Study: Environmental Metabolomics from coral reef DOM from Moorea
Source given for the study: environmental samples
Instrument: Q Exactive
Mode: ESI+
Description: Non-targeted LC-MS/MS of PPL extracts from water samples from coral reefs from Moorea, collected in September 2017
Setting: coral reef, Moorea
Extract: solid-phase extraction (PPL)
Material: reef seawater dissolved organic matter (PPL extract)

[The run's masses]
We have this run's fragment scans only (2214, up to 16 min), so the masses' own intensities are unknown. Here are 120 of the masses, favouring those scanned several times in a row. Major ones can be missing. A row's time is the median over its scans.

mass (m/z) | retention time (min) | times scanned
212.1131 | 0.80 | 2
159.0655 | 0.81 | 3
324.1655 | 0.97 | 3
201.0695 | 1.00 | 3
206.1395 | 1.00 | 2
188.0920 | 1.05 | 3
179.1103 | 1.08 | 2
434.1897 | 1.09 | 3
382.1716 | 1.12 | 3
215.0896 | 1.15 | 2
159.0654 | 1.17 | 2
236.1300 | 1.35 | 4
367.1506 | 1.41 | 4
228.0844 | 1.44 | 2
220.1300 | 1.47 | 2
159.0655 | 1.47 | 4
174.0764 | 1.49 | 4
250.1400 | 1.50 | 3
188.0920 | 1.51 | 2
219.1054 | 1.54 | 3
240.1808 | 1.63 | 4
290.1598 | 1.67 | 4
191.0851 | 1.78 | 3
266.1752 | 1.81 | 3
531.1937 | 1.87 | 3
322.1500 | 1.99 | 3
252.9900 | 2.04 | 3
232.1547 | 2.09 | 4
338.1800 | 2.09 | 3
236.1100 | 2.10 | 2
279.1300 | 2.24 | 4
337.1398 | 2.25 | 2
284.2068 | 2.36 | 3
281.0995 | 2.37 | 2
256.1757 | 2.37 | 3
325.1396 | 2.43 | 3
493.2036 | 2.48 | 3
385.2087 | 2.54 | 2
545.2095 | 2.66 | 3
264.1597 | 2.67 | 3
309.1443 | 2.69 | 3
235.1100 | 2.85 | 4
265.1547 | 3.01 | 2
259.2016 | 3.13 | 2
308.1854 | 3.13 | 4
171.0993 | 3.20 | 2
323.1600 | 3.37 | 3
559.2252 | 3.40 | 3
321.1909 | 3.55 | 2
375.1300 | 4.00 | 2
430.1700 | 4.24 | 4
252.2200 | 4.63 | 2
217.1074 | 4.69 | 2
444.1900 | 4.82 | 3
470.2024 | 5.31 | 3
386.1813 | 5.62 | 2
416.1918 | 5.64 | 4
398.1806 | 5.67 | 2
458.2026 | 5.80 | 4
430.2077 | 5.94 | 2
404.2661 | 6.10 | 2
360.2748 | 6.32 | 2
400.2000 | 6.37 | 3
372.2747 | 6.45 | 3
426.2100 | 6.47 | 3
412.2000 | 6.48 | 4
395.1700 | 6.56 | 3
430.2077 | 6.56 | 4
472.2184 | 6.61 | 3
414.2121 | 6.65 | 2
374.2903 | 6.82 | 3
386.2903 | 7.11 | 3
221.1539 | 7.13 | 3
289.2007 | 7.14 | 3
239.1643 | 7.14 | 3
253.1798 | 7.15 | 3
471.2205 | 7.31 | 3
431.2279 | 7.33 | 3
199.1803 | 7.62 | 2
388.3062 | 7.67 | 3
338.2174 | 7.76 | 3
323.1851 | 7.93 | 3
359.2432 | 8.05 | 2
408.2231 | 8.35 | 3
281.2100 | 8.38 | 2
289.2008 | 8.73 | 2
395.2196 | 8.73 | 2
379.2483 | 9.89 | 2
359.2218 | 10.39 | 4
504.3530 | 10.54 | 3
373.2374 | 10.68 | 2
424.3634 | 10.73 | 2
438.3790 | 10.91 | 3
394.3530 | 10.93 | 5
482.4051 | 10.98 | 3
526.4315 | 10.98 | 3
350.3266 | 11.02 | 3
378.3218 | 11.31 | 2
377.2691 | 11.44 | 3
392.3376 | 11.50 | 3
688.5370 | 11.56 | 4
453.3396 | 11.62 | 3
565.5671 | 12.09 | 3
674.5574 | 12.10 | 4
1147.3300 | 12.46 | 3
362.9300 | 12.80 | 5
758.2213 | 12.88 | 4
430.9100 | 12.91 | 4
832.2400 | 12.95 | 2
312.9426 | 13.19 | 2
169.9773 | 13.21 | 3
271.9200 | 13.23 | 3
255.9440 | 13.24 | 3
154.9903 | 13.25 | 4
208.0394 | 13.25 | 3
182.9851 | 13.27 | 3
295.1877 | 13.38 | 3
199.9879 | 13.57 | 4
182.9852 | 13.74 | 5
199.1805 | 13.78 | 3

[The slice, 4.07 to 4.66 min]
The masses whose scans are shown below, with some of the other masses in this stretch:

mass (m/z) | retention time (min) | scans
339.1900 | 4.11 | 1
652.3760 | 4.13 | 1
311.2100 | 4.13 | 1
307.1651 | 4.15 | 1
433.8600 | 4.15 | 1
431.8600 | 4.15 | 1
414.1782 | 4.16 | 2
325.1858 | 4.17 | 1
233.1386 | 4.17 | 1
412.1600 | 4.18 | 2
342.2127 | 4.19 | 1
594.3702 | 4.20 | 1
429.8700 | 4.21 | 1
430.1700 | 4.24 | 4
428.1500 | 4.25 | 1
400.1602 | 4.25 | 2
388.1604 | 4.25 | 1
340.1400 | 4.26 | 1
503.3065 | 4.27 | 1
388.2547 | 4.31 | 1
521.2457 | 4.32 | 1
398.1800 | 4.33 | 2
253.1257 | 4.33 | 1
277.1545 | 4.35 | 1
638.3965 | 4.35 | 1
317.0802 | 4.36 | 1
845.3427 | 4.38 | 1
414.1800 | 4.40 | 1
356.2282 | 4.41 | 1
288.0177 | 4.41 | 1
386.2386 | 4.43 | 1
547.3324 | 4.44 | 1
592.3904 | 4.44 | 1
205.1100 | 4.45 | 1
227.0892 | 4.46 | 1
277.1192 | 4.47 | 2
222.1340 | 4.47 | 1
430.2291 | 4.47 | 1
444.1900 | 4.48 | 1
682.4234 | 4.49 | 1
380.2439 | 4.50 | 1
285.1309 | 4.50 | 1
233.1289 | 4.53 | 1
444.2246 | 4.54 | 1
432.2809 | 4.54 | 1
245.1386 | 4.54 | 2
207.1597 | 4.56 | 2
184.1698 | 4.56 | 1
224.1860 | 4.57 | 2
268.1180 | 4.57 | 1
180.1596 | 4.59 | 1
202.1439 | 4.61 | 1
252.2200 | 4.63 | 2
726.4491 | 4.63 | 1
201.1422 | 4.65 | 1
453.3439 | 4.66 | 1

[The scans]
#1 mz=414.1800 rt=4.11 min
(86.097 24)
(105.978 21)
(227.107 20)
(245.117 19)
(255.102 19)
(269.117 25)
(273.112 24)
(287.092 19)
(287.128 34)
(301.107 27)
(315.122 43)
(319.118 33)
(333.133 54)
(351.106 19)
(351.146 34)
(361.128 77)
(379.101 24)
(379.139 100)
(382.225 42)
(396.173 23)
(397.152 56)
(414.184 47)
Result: Reads as metal adduct ion. (p = 0.74)

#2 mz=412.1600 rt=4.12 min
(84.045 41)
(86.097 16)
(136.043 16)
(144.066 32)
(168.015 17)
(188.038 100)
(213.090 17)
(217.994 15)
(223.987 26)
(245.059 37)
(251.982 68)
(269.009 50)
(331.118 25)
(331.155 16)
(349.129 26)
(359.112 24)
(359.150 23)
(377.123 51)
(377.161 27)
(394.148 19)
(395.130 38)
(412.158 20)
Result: Composition C19H26NO9+; not identified further. A better scan would help confirm this.

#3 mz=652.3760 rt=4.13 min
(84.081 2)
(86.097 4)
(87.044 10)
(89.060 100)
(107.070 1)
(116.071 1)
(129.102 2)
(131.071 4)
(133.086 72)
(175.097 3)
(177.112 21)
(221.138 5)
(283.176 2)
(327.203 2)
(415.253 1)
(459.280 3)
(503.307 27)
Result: Ion C27H58NO16+, likely [M+NH4]+ of C27H54O16; structure open. (p = 0.96). Likely class: Organooxygen compounds.
Peak formulas, by exact mass: 87.044 C4H7O2+ | 89.060 C4H9O2+ | 133.086 C6H13O3+ | 177.112 C8H17O4+ | 221.138 C10H21O5+ | 503.307 C22H47O12+ (loss of C5H11NO4)
Chance of each structure for C27H54O16 [M+NH4]+: 13% OCCOCCOCCOCCOCCOCCOCCOCCOCCOCCOCCOC1OCC(O)C(O)C1O (in silico) | 3% OCCOCCOCCOCCOCCOCCOCCOCCOCCOCCOCCOC1OC(CO)C(O)C1O (in silico) | 3% COC(=O)C(O)C(O)COCCOCCOCCOCCOCCOCCOCCOCCOCCOCCOCCO (in silico) | 81% other

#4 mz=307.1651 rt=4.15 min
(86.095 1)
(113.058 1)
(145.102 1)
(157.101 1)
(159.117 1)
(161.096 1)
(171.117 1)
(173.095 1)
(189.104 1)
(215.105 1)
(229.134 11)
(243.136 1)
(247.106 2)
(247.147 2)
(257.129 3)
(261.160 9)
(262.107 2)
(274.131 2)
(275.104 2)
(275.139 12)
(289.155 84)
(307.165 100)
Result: Ion C16H23N2O4+, likely [M+H]+ of C16H22N2O4; structure open. (p = 0.91).
Peak formulas, by exact mass: 229.134 C14H17N2O+ (loss of C2H6O3) | 261.160 C15H21N2O2+ (loss of CH2O2) | 275.139 C15H19N2O3+ (loss of CH4O) | 289.155 C16H21N2O3+ (loss of H2O) | 307.165 C16H23N2O4+ (precursor)

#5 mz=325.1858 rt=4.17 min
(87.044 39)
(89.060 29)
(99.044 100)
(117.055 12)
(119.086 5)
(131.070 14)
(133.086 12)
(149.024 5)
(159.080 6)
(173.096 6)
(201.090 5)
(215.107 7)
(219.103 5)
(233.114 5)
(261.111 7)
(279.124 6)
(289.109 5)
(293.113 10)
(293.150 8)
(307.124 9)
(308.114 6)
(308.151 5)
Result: Ion C14H29O8+, likely [M+H]+ of C14H28O8; structure open. (p = 0.96).
Peak formulas, by exact mass: 87.044 C4H7O2+ | 89.060 C4H9O2+ | 99.044 C5H7O2+ | 117.055 C5H9O3+ | 119.086 C9H11+ | 131.070 C6H11O3+ (loss of C8H18O5) | 133.086 C6H13O3+ (loss of C8H16O5) | 149.024 C8H5O3+ | 159.080 C11H11O+ | 173.096 C12H13O+
Chance of each structure for C14H28O8 [M+H]+: 14% COC(=O)CCOCCOCCOCCOCCOCCO | 86% other

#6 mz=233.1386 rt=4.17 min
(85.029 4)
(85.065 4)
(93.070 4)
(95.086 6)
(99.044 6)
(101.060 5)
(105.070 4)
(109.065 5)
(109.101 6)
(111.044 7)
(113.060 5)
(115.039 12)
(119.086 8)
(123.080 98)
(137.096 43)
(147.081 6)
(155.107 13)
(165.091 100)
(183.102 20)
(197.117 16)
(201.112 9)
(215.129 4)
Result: Ion C11H21O5+, likely [M+H]+ of C11H20O5; structure open. (p = 0.95).
Peak formulas, by exact mass: 85.065 C5H9O+ (loss of C6H12O4) | 95.086 C7H11+ (loss of C4H10O5) | 99.044 C5H7O2+ (loss of C6H14O3) | 101.060 C5H9O2+ (loss of C6H12O3) | 109.065 C7H9O+ | 109.101 C8H13+ (loss of C3H8O5) | 111.044 C6H7O2+ | 113.060 C6H9O2+ (loss of C5H12O3) | 115.039 C5H7O3+ (loss of C6H14O2) | 119.086 C9H11+ | 123.080 C8H11O+ | 137.096 C9H13O+ | 147.081 C10H11O+ | 155.107 C9H15O2+ (loss of C2H6O3) | 165.091 C10H13O2+ | 183.102 C10H15O3+ | 197.117 C11H17O3+ (loss of 2 H2O) | 201.112 C10H17O4+ (loss of CH4O) | 215.129 C11H19O4+ (loss of H2O)

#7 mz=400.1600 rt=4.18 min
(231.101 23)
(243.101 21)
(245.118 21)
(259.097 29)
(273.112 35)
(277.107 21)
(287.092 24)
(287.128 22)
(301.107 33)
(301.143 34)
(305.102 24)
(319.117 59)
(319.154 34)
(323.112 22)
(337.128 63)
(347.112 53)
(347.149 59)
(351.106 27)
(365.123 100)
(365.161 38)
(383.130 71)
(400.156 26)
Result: Composition C18H26NO9+; not identified further. (p = 1.00).
Peak formulas, by exact mass: 231.101 C14H15O3+ (loss of C4H11NO6) | 243.101 C15H15O3+ | 245.118 C15H17O3+ (loss of C3H9NO6) | 259.097 C15H15O4+ | 273.112 C16H17O4+ | 277.107 C15H17O5+ (loss of C3H9NO4) | 287.092 C16H15O5+ | 287.128 C17H19O4+ | 301.107 C17H17O5+ | 305.102 C16H17O6+ | 319.117 C17H19O6+ | 323.112 C16H19O7+ (loss of C2H7NO2) | 337.128 C17H21O7+ (loss of CH5NO2) | 365.123 C18H21O8+ (loss of H2O + NH3)

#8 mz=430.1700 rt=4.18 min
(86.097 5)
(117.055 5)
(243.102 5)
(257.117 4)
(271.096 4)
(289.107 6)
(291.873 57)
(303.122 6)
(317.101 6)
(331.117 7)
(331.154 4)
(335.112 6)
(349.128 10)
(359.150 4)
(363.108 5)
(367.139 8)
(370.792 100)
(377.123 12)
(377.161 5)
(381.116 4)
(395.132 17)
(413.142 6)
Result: Ion C19H28NO10+, likely [M+NH4]+ of C19H24O10; structure open.

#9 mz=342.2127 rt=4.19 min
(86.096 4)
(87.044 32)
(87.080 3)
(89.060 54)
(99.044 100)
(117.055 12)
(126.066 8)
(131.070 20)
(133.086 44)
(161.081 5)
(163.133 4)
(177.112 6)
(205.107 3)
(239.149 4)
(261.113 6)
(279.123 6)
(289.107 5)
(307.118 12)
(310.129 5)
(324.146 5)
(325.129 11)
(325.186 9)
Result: Comes out with scan 5, and together they fit one molecule, C14H28O8, as [M+H]+ there and [M+NH4]+ here. The ion is then C14H32NO8+.
Peak formulas, by exact mass: 87.044 C4H7O2+ | 89.060 C4H9O2+ | 99.044 C5H7O2+ | 117.055 C5H9O3+ | 131.070 C6H11O3+ | 133.086 C6H13O3+ | 161.081 C7H13O4+ | 163.133 C8H19O3+ (loss of C6H13NO5) | 177.112 C8H17O4+ (loss of C6H15NO4) | 239.149 C10H23O6+ (loss of C4H9NO2) | 325.186 C14H29O8+ (loss of NH3)
Chance of each structure for C14H28O8 [M+NH4]+: 23% COC(=O)CCOCCOCCOCCOCCOCCO | 77% other

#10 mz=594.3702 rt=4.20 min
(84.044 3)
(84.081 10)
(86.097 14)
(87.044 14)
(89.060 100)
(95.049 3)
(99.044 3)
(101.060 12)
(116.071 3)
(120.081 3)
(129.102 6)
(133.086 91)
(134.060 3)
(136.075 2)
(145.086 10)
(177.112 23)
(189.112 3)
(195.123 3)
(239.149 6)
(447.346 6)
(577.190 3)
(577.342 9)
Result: Ion C25H56NO14+, likely [M+NH4]+ of C25H52O14; structure open. (p = 0.94). Likely class: Glycerolipids.
Peak formulas, by exact mass: 87.044 C4H7O2+ | 89.060 C4H9O2+ | 101.060 C5H9O2+ | 133.086 C6H13O3+ | 145.086 C7H13O3+ | 177.112 C8H17O4+ | 239.149 C10H23O6+ | 577.342 C25H53O14+ (loss of NH3)
Chance of each structure for C25H52O14 [M+NH4]+: 7% OCCOCCOCCOCCOCCOCCOCC(O)COCCOCCOCCOCCOCCO (in silico) | 5% OCCOCCOCCOCCOCCOCCOCCOCCOCCOCCOCCOCC(O)CO (in silico) | 4% COC(O)COCCOCCOCCOCCOCCOCCOCCOCCOCCOCCOCCO | 3% OCCOCCOCCOCCOCCOCCOCCOCC(O)COCCOCCOCCOCCO (in silico) | 81% other

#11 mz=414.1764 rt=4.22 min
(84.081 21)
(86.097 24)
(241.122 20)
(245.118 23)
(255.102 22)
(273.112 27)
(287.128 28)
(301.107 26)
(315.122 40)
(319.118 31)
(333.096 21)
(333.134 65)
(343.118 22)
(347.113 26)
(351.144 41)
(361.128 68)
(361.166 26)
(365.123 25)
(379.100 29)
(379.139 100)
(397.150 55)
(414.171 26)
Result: Composition C19H28NO9+; not identified further. (p = 1.00).
Peak formulas, by exact mass: 241.122 C16H17O2+ | 245.118 C15H17O3+ (loss of C4H11NO6) | 255.102 C16H15O3+ | 273.112 C16H17O4+ | 287.128 C17H19O4+ | 301.107 C17H17O5+ | 315.122 C18H19O5+ | 319.118 C17H19O6+ | 333.134 C18H21O6+ | 343.118 C19H19O6+ | 347.113 C18H19O7+ | 351.144 C18H23O7+ (loss of CH5NO2) | 361.128 C19H21O7+ (loss of 2 H2O + NH3) | 365.123 C18H21O8+ | 379.139 C19H23O8+ (loss of H2O + NH3) | 397.150 C19H25O9+ (loss of NH3)

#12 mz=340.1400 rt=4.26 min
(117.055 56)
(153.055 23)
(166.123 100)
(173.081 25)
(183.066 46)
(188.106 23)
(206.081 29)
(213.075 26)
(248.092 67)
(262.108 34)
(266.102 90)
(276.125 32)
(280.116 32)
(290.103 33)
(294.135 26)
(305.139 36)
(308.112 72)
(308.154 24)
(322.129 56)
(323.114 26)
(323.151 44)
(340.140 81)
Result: Composition C16H22NO7+; not identified further. (p = 1.00).
Peak formulas, by exact mass: 117.055 C5H9O3+ | 153.055 C8H9O3+ (loss of C8H13NO4) | 166.123 C10H16NO+ (loss of C6H6O6) | 173.081 C8H13O4+ (loss of C8H9NO3) | 183.066 C9H11O4+ (loss of C7H11NO3) | 188.106 C12H14NO+ (loss of C4H8O6) | 206.081 C11H12NO3+ (loss of C5H10O4) | 213.075 C10H13O5+ (loss of C6H9NO2) | 248.092 C13H14NO4+ (loss of C3H8O3) | 262.108 C14H16NO4+ (loss of C2H6O3) | 266.102 C13H16NO5+ (loss of C3H6O2) | 290.103 C15H16NO5+ | 308.112 C15H18NO6+ (loss of CH4O) | 322.129 C16H20NO6+ (loss of H2O) | 340.140 C16H22NO7+ (precursor)

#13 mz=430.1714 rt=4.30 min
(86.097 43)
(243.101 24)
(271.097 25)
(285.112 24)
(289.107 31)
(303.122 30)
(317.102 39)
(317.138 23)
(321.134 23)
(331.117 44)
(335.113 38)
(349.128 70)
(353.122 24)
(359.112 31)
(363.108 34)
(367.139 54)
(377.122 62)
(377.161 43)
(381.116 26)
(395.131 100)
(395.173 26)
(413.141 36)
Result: Composition C19H28NO10+; not identified further. (p = 1.00).
Peak formulas, by exact mass: 271.097 C16H15O4+ | 285.112 C17H17O4+ | 289.107 C16H17O5+ | 303.122 C17H19O5+ | 317.102 C17H17O6+ | 317.138 C18H21O5+ | 321.134 C17H21O6+ (loss of C2H7NO4) | 331.117 C18H19O6+ | 335.113 C17H19O7+ | 349.128 C18H21O7+ | 353.122 C17H21O8+ (loss of C2H7NO2) | 359.112 C19H19O7+ | 363.108 C18H19O8+ | 367.139 C18H23O8+ (loss of CH5NO2) | 377.122 C19H21O8+ (loss of 2 H2O + NH3)

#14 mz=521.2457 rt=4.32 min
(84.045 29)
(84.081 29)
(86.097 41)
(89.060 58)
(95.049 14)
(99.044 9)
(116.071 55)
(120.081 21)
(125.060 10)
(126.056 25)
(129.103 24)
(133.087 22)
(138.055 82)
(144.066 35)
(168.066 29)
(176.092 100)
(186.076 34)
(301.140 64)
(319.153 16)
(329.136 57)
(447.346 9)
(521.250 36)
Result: Composition C21H37N4O11+; not identified further. This ion alone may not settle the call. (p = 0.93).
Peak formulas, by exact mass: 84.045 C4H6NO+ | 84.081 C5H10N+ | 86.097 C5H12N+ | 89.060 C4H9O2+ | 95.049 C6H7O+ | 99.044 C5H7O2+ | 116.071 C5H10NO2+ | 120.081 C8H10N+ | 125.060 C7H9O2+ | 126.056 C6H8NO2+ | 129.103 C6H13N2O+ | 133.087 C6H13O3+ | 138.055 C7H8NO2+ | 144.066 C6H10NO3+ | 168.066 C8H10NO3+ | 176.092 C7H14NO4+ | 186.076 C8H12NO4+ | 301.140 C13H21N2O6+ | 521.250 C21H37N4O11+ (precursor)

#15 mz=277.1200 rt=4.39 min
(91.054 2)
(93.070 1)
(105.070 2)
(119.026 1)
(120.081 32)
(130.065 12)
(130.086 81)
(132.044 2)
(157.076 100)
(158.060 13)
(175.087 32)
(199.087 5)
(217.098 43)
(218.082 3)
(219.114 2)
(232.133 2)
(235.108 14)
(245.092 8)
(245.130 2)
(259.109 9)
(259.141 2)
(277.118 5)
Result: Small ions: 157.076 C10H9N2+, 130.086 C6H12NO2+, 130.065 C9H8N+, 120.081 C8H10N+.

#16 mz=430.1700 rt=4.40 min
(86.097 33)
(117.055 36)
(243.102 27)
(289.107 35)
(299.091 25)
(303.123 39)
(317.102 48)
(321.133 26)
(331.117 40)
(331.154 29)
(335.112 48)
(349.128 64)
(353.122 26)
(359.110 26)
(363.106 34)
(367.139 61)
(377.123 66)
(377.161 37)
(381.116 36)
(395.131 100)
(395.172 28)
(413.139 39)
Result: Composition C19H28NO10+; not identified further. (p = 1.00).
Peak formulas, by exact mass: 117.055 C5H9O3+ | 289.107 C16H17O5+ | 299.091 C17H15O5+ | 303.123 C17H19O5+ | 317.102 C17H17O6+ | 321.133 C17H21O6+ (loss of C2H7NO4) | 331.117 C18H19O6+ | 335.112 C17H19O7+ | 349.128 C18H21O7+ | 353.122 C17H21O8+ (loss of C2H7NO2) | 367.139 C18H23O8+ (loss of CH5NO2) | 377.123 C19H21O8+ (loss of 2 H2O + NH3)

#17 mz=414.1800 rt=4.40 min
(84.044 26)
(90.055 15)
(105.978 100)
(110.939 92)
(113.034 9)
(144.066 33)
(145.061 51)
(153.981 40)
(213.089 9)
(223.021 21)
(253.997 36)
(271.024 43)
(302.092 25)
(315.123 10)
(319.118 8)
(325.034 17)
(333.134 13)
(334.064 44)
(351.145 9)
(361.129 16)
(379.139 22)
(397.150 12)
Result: Small ions: 145.061 C5H9N2O3+, 144.066 C6H10NO3+, 113.034 C4H5N2O2+, 90.055 C3H8NO2+, 84.044 C4H6NO+.

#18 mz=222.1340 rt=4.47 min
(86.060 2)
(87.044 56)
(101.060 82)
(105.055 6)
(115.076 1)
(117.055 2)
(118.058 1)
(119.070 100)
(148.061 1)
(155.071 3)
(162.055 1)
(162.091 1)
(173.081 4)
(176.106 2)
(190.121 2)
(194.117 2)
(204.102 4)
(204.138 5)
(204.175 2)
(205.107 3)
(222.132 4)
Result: Ion C9H20NO5+, likely [M+NH4]+ of C9H16O5; structure open. (p = 0.96).
Peak formulas, by exact mass: 87.044 C4H7O2+ (loss of C5H13NO3) | 101.060 C5H9O2+ (loss of C4H11NO3) | 105.055 C4H9O3+ (loss of C5H11NO2) | 119.070 C5H11O3+ (loss of C4H9NO2) | 222.132 C9H20NO5+ (precursor)
Chance of each structure for C9H16O5 [M+NH4]+: 15% [(2R)-4-methoxy-4-oxobutan-2-yl] (3R)-3-hydroxybutanoate, COC(=O)CC(C)OC(=O)CC(C)O (in silico) | 85% other

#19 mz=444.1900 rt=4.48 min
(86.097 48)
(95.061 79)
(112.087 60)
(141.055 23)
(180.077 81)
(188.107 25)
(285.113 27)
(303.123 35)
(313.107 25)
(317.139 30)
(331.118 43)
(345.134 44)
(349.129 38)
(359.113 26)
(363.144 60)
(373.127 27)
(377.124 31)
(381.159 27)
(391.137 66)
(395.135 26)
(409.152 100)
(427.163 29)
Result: Ranked ion formulas (unconfirmed): C19H31N3O7P+, score 0.59. The first would be C19H30N3O7P as [M+H]+. Assuming C19H31N3O7P+: fragments: 427.163 C19H28N2O7P+, 409.152 C19H26N2O6P+, 285.113 C17H17O4+, 188.107 C12H14NO+, 180.077 C8H10N3O2+, 141.055 C7H9O3+, 112.087 C5H10N3+, 95.061 C5H7N2+, 86.097 C5H12N+. Losses from the precursor: NH3 to 427.163.

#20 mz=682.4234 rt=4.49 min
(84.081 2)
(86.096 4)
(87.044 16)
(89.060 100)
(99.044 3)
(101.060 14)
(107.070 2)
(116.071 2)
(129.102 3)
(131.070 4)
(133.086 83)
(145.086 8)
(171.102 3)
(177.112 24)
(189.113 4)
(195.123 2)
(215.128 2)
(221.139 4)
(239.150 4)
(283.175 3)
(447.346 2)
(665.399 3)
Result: Ion C29H64NO16+, likely [M+NH4]+ of C29H60O16; structure open. (p = 0.79).
Peak formulas, by exact mass: 87.044 C4H7O2+ | 89.060 C4H9O2+ | 101.060 C5H9O2+ | 131.070 C6H11O3+ | 133.086 C6H13O3+ | 145.086 C7H13O3+ | 177.112 C8H17O4+
Chance of each structure for C29H60O16 [M+NH4]+: 9% OCCOCCOCCOCCOCCOCCOCCOCC(O)COCCOCCOCCOCCOCCOCCO (in silico) | 5% COC(O)COCCOCCOCCOCCOCCOCCOCCOCCOCCOCCOCCOCCOCCO | 3% OCCOCCOCCOCCOCCOCCOCC(O)CC(O)COCCOCCOCCOCCOCCOCCO (in silico) | 83% other

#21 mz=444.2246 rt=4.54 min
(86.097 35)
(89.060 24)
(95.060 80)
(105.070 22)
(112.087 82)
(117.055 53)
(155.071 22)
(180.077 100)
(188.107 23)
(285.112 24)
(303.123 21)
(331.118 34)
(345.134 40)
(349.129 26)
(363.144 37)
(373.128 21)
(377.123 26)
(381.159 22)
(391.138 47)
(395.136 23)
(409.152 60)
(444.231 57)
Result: Ranked ion formulas (unconfirmed): C22H30N5O5+, score 0.18. Small ions: 155.071 C8H11O3+, 117.055 C5H9O3+, 112.087 C5H10N3+, 105.070 C8H9+, 95.060 C5H7N2+, 89.060 C4H9O2+, 86.097 C5H12N+.

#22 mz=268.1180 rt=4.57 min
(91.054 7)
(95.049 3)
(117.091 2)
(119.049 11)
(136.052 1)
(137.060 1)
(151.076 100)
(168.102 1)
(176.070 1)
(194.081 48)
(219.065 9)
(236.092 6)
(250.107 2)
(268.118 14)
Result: Ion C13H18NO5+, likely [M+H]+ of C13H17NO5; structure open. (p = 0.98). Likely class: Phenols.
Peak formulas, by exact mass: 91.054 C7H7+ (loss of C6H11NO5) | 119.049 C8H7O+ (loss of C5H11NO4) | 151.076 C9H11O2+ (loss of C4H7NO3) | 194.081 C10H12NO3+ (loss of C3H6O2) | 219.065 C12H11O4+ | 236.092 C12H14NO4+ (loss of CH4O) | 268.118 C13H18NO5+ (precursor)

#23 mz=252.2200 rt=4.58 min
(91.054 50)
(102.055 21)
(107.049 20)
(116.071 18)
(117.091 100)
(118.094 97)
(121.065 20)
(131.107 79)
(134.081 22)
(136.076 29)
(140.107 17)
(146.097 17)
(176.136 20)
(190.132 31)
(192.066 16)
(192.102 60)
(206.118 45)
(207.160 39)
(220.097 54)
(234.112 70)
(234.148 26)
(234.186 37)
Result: Unassigned.

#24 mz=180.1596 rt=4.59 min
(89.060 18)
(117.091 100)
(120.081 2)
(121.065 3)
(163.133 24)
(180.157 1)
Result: [M+NH4]+ of C8H18O3; best candidate, uncertain: Diethylene glycol diethyl ether, CCOCCOCCOCC. (p = 0.54).
Peak formulas, by exact mass: 89.060 C4H9O2+ | 117.091 C6H13O2+ | 163.133 C8H19O3+ (loss of NH3) | 180.157 C8H22NO3+ (precursor)
Chance of each structure for C8H18O3 [M+NH4]+: 54% Diethylene glycol diethyl ether, CCOCCOCCOCC | 11% 2,2-diethoxy-1-methoxypropane, CCOC(C)(COC)OCC | 3% 1,1,2-triethoxyethane, CCOCC(OCC)OCC | 3% 1,1-diethoxy-2-methoxypropane, CCOC(OCC)C(C)OC | 29% other

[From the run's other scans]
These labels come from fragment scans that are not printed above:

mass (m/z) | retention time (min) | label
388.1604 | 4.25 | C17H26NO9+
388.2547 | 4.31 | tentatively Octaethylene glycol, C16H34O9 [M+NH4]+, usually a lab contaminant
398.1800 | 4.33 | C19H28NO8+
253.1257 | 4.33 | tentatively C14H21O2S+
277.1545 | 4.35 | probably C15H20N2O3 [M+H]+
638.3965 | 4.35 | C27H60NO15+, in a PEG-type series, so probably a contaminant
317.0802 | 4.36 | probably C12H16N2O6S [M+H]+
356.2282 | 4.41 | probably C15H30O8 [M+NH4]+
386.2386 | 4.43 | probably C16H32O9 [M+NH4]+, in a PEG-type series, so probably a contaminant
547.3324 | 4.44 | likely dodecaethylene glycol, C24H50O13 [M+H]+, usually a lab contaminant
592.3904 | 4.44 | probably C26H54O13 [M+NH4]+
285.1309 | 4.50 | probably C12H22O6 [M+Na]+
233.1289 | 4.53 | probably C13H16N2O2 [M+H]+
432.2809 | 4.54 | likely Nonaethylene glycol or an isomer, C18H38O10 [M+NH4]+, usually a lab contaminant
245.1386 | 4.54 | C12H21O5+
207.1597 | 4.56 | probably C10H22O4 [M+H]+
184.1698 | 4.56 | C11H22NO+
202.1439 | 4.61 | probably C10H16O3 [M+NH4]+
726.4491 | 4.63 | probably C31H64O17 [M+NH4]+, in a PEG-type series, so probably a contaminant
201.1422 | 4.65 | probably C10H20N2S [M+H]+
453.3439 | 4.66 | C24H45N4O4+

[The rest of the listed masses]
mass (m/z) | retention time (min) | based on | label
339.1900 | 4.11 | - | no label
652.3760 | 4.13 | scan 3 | probably C27H54O16 [M+NH4]+
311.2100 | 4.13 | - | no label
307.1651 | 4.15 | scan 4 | probably C16H22N2O4 [M+H]+
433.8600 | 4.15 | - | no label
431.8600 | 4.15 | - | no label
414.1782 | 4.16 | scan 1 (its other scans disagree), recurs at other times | probably a metal adduct ion (perhaps background, or a peak's tail)
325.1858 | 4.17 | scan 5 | probably C14H28O8 [M+H]+
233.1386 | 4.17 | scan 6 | probably C11H20O5 [M+H]+
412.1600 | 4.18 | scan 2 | probably C19H26NO9+
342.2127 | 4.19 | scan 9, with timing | probably [M+NH4]+ of the molecule that gives 325.1858 (C14H28O8)
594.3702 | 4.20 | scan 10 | probably C25H52O14 [M+NH4]+, in a PEG-type series, so probably a contaminant
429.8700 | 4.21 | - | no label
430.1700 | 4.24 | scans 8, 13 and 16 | probably C19H24O10 [M+NH4]+
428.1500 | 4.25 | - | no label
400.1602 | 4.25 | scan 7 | C18H26NO9+
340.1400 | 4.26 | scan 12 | C16H22NO7+
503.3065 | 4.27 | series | probably an ethoxylated polymer, in a series 44.026 Da apart in neutral mass
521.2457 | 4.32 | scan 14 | probably C21H37N4O11+
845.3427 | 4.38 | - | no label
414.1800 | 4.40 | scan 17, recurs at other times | no label (perhaps background, or a peak's tail)
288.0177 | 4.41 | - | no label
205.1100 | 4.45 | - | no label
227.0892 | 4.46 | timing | probably [M+Na]+ of the molecule that gives 222.1340 (C9H16O5)
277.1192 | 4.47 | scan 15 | no label
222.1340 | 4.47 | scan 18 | probably C9H16O5 [M+NH4]+
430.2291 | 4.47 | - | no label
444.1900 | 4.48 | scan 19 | no label
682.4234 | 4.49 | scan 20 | probably C29H60O16 [M+NH4]+, in a PEG-type series, so probably a contaminant
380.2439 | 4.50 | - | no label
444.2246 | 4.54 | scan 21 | no label
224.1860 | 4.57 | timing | probably [M+NH4]+ of the molecule that gives 207.1597 (C10H22O4)
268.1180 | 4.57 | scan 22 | probably C13H17NO5 [M+H]+
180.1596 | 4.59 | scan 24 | tentatively Diethylene glycol diethyl ether, C8H18O3 [M+NH4]+, usually a lab contaminant
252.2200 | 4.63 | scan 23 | no label

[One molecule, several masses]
- At 4.17 min, 2 masses probably come from one molecule, C14H28O8: 325.1858 [M+H]+ and 342.2127 [M+NH4]+.
- At 4.47 min, 2 masses probably come from one molecule, C9H16O5: 222.1340 [M+NH4]+ and 227.0892 [M+Na]+.
- At 4.56 min, 2 masses probably come from one molecule, C10H22O4: 207.1597 [M+H]+ and 224.1860 [M+NH4]+.